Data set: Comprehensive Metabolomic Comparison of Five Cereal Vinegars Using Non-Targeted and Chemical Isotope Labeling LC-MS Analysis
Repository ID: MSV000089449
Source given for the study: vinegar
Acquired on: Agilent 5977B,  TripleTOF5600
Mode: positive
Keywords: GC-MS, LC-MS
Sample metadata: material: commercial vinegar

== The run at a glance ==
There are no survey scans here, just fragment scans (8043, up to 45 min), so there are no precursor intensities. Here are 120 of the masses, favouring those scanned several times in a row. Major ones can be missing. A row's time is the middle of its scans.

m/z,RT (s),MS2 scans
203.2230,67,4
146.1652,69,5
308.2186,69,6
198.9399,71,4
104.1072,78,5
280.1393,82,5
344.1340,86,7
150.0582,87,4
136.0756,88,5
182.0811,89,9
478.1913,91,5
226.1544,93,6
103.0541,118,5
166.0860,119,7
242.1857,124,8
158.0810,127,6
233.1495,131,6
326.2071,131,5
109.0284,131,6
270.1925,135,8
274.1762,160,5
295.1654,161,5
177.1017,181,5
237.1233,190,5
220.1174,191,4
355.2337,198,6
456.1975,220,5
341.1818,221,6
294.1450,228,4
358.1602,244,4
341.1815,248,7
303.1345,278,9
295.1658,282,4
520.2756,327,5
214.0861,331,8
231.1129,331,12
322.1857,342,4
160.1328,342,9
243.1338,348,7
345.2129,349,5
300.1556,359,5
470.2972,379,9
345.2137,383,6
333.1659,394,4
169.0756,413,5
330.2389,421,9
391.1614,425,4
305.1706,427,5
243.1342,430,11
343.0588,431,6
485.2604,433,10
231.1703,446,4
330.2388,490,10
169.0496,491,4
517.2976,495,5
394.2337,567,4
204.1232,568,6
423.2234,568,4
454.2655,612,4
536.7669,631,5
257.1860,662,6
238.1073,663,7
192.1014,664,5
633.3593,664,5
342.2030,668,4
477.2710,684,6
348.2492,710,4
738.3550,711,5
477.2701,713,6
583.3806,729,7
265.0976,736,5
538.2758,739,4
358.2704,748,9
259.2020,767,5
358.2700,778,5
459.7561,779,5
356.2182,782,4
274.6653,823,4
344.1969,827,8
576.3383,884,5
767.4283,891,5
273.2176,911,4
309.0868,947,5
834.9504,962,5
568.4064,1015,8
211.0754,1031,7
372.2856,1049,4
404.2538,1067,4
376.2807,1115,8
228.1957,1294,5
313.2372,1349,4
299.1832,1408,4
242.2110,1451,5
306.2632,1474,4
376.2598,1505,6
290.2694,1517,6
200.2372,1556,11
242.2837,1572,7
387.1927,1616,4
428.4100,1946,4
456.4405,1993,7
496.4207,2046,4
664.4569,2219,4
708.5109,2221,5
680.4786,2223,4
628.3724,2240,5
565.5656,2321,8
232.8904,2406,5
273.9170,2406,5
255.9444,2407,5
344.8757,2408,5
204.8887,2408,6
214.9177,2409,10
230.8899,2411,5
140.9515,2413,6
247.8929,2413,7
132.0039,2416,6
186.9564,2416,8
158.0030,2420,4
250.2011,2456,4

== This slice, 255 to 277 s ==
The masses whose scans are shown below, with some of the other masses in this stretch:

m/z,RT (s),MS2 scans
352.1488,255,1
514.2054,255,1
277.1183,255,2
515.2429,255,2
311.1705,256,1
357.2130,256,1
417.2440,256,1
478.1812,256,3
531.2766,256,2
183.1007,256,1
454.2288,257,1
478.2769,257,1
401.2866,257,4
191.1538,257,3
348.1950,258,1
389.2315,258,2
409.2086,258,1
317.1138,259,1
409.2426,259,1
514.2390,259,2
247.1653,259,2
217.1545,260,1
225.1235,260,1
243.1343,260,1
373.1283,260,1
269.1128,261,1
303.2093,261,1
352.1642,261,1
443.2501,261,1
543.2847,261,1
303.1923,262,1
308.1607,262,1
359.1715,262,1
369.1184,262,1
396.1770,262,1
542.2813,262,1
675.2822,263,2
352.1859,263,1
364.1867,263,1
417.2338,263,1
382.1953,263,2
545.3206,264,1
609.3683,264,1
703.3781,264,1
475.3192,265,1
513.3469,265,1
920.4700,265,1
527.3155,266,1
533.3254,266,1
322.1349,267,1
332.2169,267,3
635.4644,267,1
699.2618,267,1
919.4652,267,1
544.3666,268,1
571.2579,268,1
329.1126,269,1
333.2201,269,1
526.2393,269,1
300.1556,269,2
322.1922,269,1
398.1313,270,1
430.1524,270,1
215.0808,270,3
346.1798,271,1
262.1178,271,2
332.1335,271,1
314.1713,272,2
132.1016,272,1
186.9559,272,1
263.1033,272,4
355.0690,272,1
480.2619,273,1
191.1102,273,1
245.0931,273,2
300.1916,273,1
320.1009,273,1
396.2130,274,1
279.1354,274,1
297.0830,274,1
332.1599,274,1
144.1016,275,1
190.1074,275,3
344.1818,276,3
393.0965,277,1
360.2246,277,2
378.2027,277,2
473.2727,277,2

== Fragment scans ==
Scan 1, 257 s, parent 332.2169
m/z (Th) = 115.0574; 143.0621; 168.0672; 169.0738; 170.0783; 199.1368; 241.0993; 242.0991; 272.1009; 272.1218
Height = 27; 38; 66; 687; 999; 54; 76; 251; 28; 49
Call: Best ion formula, uncertain: C15H30N3O5+. This scan alone may not settle the call.
Peaks: 170.0783 C3H12N3O5+; 169.0738 C8H11NO3+•
Ranked candidates for C15H29N3O5 [M+H]+: Thr-Leu-Val, CC(C)CC(NC(=O)C(N)C(C)O)C(=O)NC(C(=O)O)C(C)C (10%); Thr-Ile-Val, CCC(C)C(NC(=O)C(N)C(C)O)C(=O)NC(C(=O)O)C(C)C (7%); something else (83%)

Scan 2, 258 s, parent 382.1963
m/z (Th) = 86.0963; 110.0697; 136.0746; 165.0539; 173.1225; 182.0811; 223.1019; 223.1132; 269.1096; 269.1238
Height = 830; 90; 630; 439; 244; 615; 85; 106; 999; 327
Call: Ion formula C18H28N3O6+; adduct and structure open. This scan alone may not settle the call.

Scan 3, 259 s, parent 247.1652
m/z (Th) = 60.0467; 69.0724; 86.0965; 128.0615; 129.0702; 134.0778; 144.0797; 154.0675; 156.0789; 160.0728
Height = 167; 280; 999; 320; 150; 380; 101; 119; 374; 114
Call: Likely formula C11H22N2O4 ([M+H]+, ion C11H23N2O4+). Class: Carboxylic acids and derivatives.
Peaks: 129.0702 C10H9+; 128.0615 C10H8+•; 86.0965 C5H12N+

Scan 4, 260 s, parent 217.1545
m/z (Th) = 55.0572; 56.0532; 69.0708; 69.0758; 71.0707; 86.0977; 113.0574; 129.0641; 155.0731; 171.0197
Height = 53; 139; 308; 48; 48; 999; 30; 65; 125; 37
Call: Best ion formula, uncertain: C10H21N2O3+. This scan alone may not settle the call.

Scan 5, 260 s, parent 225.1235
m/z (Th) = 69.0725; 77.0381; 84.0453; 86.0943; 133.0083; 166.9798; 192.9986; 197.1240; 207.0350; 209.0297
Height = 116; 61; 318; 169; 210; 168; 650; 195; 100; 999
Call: Best ion formula, uncertain: C11H17N2O3+. This scan alone may not settle the call. Some main peaks are unassigned, so the spectrum may be mixed.

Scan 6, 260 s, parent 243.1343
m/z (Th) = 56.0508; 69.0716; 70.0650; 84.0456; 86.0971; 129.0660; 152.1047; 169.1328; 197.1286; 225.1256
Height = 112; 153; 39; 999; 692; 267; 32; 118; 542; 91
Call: Best ion formula, uncertain: C11H19N2O4+. This ion alone may not settle the call.
Peaks: 197.1286 C10H17N2O2+ loss of CH2O2; 129.0660 C5H9N2O2+; 86.0971 C5H12N+

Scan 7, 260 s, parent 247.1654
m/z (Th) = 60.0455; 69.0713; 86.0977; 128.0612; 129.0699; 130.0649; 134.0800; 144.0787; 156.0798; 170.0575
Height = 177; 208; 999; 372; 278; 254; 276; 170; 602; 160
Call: Best ion formula, uncertain: C11H23N2O4+. This scan alone may not settle the call.

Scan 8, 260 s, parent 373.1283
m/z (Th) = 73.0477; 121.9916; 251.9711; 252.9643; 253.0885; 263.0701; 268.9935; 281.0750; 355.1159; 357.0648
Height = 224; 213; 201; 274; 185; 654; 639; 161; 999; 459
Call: Best ion formula, uncertain: C20H21O7+. Some main peaks are unassigned, so the spectrum may be mixed.

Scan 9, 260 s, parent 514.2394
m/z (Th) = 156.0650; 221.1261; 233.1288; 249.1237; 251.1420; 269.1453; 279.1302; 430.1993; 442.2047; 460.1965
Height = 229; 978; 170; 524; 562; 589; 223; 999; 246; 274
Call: No confident match or formula.

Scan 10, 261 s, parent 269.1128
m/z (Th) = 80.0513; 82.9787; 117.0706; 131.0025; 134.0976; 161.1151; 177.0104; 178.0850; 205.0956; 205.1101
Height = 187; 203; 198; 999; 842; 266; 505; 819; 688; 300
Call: Low-mass fragments fit 117.0706 C9H9+.

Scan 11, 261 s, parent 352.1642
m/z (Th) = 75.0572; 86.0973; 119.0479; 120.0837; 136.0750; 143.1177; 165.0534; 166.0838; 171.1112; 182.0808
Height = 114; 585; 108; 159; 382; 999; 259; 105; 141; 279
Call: Low-mass fragments fit 86.0973 C5H12N+.

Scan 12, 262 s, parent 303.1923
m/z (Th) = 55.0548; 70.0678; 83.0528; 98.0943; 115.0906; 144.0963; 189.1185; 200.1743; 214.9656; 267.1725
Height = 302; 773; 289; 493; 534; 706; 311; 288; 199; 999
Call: Best ion formula, uncertain: C14H27N2O5+. Possibly formed in the source. Some main peaks are unassigned, so the spectrum may be mixed.

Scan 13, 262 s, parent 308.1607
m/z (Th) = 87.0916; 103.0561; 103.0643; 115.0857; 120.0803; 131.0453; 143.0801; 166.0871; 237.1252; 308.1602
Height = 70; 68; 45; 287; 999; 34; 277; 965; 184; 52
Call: Likely formula C15H21N3O4 ([M+H]+, ion C15H22N3O4+).
Peaks: 308.1602 C15H22N3O4+ precursor; 237.1252 C15H15N3+•; 166.0871 C9H12NO2+; 120.0803 C8H10N+; 87.0916 C4H11N2+

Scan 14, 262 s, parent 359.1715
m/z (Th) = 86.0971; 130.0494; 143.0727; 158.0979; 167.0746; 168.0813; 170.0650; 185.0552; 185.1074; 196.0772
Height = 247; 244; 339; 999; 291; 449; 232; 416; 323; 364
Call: Likely formula C18H22N4O4 ([M+H]+, ion C18H23N4O4+).

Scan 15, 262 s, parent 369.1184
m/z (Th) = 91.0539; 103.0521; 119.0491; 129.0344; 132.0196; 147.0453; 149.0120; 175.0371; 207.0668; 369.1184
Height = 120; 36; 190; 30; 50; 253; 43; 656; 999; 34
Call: Losses from the precursor: C6H10O5 to 207.0668. Low-mass fragments fit 91.0539 C7H7+.

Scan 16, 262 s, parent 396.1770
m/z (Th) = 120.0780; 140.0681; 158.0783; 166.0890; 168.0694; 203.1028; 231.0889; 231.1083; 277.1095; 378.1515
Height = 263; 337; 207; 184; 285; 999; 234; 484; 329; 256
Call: Best ion formula, uncertain: C18H26N3O7+.
Peaks: 231.0889 C13H13NO3+•; 203.1028 C8H15N2O4+; 168.0694 C11H8N2+•
Ranked candidates for C18H25N3O7 [M+H]+: Glu-Thr-Phe, CC(O)C(NC(=O)C(N)CCC(=O)O)C(=O)NC(Cc1ccccc1)C(=O)O (8%); Thr-Glu-Phe, CC(O)C(N)C(=O)NC(CCC(=O)O)C(=O)NC(Cc1ccccc1)C(=O)O (7%); something else (85%)

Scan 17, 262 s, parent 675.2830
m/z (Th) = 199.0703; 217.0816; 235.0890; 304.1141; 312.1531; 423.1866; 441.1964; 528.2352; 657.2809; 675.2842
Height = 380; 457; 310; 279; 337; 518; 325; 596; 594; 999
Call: Unassigned.

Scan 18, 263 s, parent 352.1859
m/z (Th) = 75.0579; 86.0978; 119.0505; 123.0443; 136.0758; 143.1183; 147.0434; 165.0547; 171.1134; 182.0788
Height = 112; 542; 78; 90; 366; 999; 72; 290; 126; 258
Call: Likely formula C17H25N3O5 ([M+H]+, ion C17H26N3O5+).
Peaks: 171.1134 C8H15N2O2+; 165.0547 C9H9O3+; 147.0434 C9H7O2+; 143.1183 C7H15N2O+; 136.0758 C8H10NO+; 123.0443 C7H7O2+
Ranked candidates for C17H25N3O5 [M+H]+: Gly-Leu-Tyr, CC(C)CC(NC(=O)CN)C(=O)NC(Cc1ccc(O)cc1)C(=O)O (20%); Gly-Ile-Tyr, CCC(C)C(NC(=O)CN)C(=O)NC(Cc1ccc(O)cc1)C(=O)O (12%); something else (68%)

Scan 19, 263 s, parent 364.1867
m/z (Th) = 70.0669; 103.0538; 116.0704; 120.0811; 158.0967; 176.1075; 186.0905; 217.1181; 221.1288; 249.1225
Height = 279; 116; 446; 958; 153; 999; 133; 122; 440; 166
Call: [M+H]+ of C18H25N3O5; probably Phe-Thr-Pro, CC(O)C(NC(=O)C(N)Cc1ccccc1)C(=O)N1CCCC1C(=O)O or a near isomer. Class: Carboxylic acids and derivatives.
Peaks: 249.1225 C13H17N2O3+; 221.1288 C12H17N2O2+; 217.1181 C9H17N2O4+; 176.1075 C11H14NO+; 158.0967 C11H12N+; 120.0811 C8H10N+; 116.0704 C5H10NO2+; 103.0538 C8H7+

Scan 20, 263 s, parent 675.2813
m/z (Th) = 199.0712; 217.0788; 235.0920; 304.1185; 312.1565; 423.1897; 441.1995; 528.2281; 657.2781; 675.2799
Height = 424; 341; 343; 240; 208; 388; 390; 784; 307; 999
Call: No annotation.

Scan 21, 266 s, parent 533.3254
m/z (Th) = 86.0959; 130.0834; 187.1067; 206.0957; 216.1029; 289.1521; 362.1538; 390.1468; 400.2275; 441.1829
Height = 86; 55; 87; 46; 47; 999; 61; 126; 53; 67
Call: Best ion formula, uncertain: C26H49N2O7S+. This spectrum alone may not be enough to confirm it.
Peaks: 216.1029 C13H14NO2+; 206.0957 C15H12N+; 86.0959 C5H12N+

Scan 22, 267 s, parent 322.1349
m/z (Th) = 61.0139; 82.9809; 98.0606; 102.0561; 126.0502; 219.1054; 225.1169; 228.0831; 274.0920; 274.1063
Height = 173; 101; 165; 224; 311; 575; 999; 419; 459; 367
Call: Best ion formula, uncertain: C13H21N3NaO5+. This ion alone may not settle the call.

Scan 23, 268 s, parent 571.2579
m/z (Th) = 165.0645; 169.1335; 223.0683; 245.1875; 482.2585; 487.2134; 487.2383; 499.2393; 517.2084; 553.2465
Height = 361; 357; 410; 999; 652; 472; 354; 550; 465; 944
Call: Candidate ion formulas, none certain: C23H40N4NaO11+ 0.23.

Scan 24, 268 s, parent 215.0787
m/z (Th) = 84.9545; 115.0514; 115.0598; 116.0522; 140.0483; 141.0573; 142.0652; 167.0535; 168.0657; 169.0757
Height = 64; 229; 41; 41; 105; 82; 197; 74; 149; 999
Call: Losses from the precursor: C2H5NO2 to 140.0483.

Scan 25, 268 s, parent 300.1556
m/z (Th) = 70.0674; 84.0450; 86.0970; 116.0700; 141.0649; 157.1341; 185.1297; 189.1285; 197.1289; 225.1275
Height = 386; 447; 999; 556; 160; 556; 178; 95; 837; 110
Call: Likely formula C13H21N3O5 ([M+H]+, ion C13H22N3O5+).
Peaks: 197.1289 C10H17N2O2+; 185.1297 C9H17N2O2+; 157.1341 C8H17N2O+; 116.0700 C5H10NO2+; 86.0970 C5H12N+; 84.0450 C4H6NO+

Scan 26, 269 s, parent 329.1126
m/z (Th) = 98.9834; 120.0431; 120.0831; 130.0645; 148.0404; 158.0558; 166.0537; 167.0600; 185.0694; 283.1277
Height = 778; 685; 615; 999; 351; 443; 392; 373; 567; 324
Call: Losses from the precursor: C6H10O5 to 167.0600. Low-mass fragments fit 130.0645 C9H8N+.

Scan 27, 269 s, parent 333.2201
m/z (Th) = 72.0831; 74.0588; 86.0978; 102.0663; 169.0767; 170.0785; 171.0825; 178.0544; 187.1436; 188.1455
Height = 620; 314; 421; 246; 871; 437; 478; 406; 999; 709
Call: Low-mass fragments fit 102.0663 C3H8N3O+.

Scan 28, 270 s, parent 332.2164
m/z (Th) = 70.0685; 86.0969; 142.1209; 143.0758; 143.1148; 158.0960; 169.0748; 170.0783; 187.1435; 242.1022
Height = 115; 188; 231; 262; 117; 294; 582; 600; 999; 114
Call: Likely formula C15H29N3O5 ([M+H]+, ion C15H30N3O5+). This scan alone may not settle the call.
Peaks: 187.1435 C9H19N2O2+; 170.0783 C3H12N3O5+; 158.0960 C11H12N+; 86.0969 C5H12N+
Ranked candidates for C15H29N3O5 [M+H]+: Thr-Leu-Val, CC(C)CC(NC(=O)C(N)C(C)O)C(=O)NC(C(=O)O)C(C)C (12%); Thr-Ile-Val, CCC(C)C(NC(=O)C(N)C(C)O)C(=O)NC(C(=O)O)C(C)C (8%); something else (80%)

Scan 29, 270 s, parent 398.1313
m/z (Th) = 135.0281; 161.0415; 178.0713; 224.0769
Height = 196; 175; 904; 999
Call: Candidate ion formulas, none certain: C18H21N3NaO6+ 0.10.

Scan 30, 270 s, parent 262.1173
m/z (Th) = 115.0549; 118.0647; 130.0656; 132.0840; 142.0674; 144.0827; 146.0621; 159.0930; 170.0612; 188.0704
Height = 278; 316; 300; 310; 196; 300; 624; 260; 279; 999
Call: Low-mass fragments fit 130.0656 C9H8N+, 118.0647 C8H8N+.

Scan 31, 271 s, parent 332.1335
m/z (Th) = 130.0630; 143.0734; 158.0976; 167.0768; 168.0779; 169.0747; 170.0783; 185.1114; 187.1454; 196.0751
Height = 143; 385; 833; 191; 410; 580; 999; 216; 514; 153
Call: Low-mass fragments fit 158.0976 C11H12N+.

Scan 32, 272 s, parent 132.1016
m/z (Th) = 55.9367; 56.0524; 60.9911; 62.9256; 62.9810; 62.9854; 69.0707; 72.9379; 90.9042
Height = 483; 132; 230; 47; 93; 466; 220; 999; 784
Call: Ion formula C6H14NO2+; adduct and structure open. Some main peaks are unassigned, so the spectrum may be mixed.

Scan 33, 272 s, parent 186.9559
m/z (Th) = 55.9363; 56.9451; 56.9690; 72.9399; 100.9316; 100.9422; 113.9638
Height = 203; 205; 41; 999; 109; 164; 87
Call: Reads as inorganic or metal-containing ion.

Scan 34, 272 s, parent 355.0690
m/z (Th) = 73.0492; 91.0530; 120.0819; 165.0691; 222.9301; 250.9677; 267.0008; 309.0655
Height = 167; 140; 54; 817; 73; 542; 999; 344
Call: Reads as siloxane background ion.

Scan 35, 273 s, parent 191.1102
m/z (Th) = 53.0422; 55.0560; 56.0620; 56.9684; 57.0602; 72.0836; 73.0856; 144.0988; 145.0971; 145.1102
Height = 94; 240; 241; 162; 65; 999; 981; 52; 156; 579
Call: Ion formula C8H16NO4+; adduct and structure open. The selected precursor is its M+1 isotope peak.

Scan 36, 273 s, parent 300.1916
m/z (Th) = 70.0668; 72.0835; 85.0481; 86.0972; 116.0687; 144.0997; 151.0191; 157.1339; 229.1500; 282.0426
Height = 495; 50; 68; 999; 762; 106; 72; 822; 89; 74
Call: Best ion formula, uncertain: C14H26N3O4+. This spectrum alone may not be enough to confirm it.
Peaks: 157.1339 C8H17N2O+; 86.0972 C5H12N+

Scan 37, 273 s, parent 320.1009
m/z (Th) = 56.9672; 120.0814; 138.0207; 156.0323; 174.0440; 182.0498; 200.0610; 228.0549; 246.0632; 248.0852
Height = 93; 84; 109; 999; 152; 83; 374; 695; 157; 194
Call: Losses from the precursor: C6H10O4 to 174.0440. Low-mass fragments fit 120.0814 C8H10N+.

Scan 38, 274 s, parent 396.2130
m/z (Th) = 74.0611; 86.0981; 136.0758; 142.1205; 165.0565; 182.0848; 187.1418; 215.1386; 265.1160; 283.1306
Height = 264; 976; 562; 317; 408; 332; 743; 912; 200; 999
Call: Best ion formula, uncertain: C19H30N3O6+. This ion alone may not settle the call.
Peaks: 283.1306 C13H19N2O5+; 215.1386 C10H19N2O3+; 182.0848 C12H10N2+•; 136.0758 C8H10NO+; 74.0611 C3H8NO+

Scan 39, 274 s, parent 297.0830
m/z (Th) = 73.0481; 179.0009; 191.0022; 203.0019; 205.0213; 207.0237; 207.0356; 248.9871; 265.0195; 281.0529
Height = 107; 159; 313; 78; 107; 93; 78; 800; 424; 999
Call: Reads as siloxane background ion.

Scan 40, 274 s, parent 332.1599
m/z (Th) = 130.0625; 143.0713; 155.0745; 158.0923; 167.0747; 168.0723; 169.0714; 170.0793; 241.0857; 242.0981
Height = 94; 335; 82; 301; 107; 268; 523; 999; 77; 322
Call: Low-mass fragments fit 158.0923 C6H12N3O2+, 143.0713 C7H11O3+.

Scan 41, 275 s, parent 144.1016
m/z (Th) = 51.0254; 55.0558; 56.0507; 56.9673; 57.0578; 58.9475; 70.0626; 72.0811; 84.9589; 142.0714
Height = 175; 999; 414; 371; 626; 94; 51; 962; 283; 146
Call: Ion formula C7H14NO2+; adduct and structure open.

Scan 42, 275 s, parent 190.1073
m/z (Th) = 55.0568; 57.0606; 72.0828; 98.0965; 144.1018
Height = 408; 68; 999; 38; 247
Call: Best ion formula, uncertain: C8H16NO4+. This ion alone may not settle the call. Some main peaks are unassigned, so the spectrum may be mixed.

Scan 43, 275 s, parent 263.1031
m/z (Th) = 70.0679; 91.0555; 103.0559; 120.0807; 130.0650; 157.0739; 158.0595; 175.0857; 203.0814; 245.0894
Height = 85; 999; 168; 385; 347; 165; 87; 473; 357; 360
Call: Ion formula C13H15N2O4+; adduct and structure open. This scan alone may not settle the call.

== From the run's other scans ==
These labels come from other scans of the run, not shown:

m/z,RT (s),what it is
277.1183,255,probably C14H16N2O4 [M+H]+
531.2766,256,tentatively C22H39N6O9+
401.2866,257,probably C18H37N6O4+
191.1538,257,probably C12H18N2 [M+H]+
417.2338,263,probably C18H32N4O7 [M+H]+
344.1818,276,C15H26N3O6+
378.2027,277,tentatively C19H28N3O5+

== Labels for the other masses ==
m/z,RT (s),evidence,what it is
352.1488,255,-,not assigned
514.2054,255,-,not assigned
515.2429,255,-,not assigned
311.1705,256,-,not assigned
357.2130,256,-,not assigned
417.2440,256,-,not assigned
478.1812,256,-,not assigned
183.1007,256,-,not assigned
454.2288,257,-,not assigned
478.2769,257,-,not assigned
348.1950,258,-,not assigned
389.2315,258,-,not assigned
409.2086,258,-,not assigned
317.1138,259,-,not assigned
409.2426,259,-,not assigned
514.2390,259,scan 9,not assigned
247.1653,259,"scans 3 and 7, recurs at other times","probably C11H22N2O4 [M+H]+ (perhaps background, or a peak's tail)"
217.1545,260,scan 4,tentatively C10H21N2O3+
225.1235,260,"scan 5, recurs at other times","tentatively C11H17N2O3+ (the spectrum may be mixed) (perhaps background, or a peak's tail)"
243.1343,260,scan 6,tentatively C11H19N2O4+
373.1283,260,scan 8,tentatively C20H21O7+ (the spectrum may be mixed)
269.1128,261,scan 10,not assigned
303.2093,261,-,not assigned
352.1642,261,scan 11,not assigned
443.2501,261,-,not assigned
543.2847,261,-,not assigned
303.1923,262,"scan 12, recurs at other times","tentatively C14H27N2O5+ (the spectrum may be mixed) (perhaps background, or a peak's tail)"
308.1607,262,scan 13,probably C15H21N3O4 [M+H]+
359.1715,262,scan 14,probably C18H22N4O4 [M+H]+
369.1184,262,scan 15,not assigned
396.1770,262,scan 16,tentatively C18H26N3O7+
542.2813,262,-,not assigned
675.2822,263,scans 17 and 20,not assigned
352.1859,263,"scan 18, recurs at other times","probably C17H25N3O5 [M+H]+ (perhaps background, or a peak's tail)"
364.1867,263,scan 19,"likely Phe-Thr-Pro or an isomer, C18H25N3O5 [M+H]+"
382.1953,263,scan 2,probably C18H28N3O6+
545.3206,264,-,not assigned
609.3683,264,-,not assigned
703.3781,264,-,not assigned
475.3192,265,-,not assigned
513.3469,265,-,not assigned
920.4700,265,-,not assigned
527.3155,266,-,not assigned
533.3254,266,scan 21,tentatively C26H49N2O7S+
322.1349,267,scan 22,tentatively C13H21N3NaO5+
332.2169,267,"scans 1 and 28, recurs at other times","probably C15H29N3O5 [M+H]+ (perhaps background, or a peak's tail)"
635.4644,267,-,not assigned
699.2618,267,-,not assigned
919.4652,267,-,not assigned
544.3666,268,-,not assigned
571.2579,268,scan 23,not assigned
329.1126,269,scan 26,not assigned
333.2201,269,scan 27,not assigned
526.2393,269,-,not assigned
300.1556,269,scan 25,probably C13H21N3O5 [M+H]+
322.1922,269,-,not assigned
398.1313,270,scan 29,not assigned
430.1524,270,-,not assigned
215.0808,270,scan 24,not assigned
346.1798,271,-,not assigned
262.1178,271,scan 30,not assigned
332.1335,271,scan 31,not assigned
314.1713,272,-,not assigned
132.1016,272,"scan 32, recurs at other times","probably C6H14NO2+ (the spectrum may be mixed) (perhaps background, or a peak's tail)"
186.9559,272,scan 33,probably an inorganic or metal-containing ion
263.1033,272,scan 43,probably C13H15N2O4+
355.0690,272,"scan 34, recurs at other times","probably a siloxane background ion (perhaps background, or a peak's tail)"
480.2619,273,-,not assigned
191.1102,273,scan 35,perhaps an isotope peak of C8H16NO4+
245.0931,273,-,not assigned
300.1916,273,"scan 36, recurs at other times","tentatively C14H26N3O4+ (perhaps background, or a peak's tail)"
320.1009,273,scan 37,not assigned
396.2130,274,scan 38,tentatively C19H30N3O6+
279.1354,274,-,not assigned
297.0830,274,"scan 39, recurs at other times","probably a siloxane background ion (perhaps background, or a peak's tail)"
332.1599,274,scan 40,not assigned
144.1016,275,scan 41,probably C7H14NO2+
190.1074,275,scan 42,tentatively C8H16NO4+ (the spectrum may be mixed)
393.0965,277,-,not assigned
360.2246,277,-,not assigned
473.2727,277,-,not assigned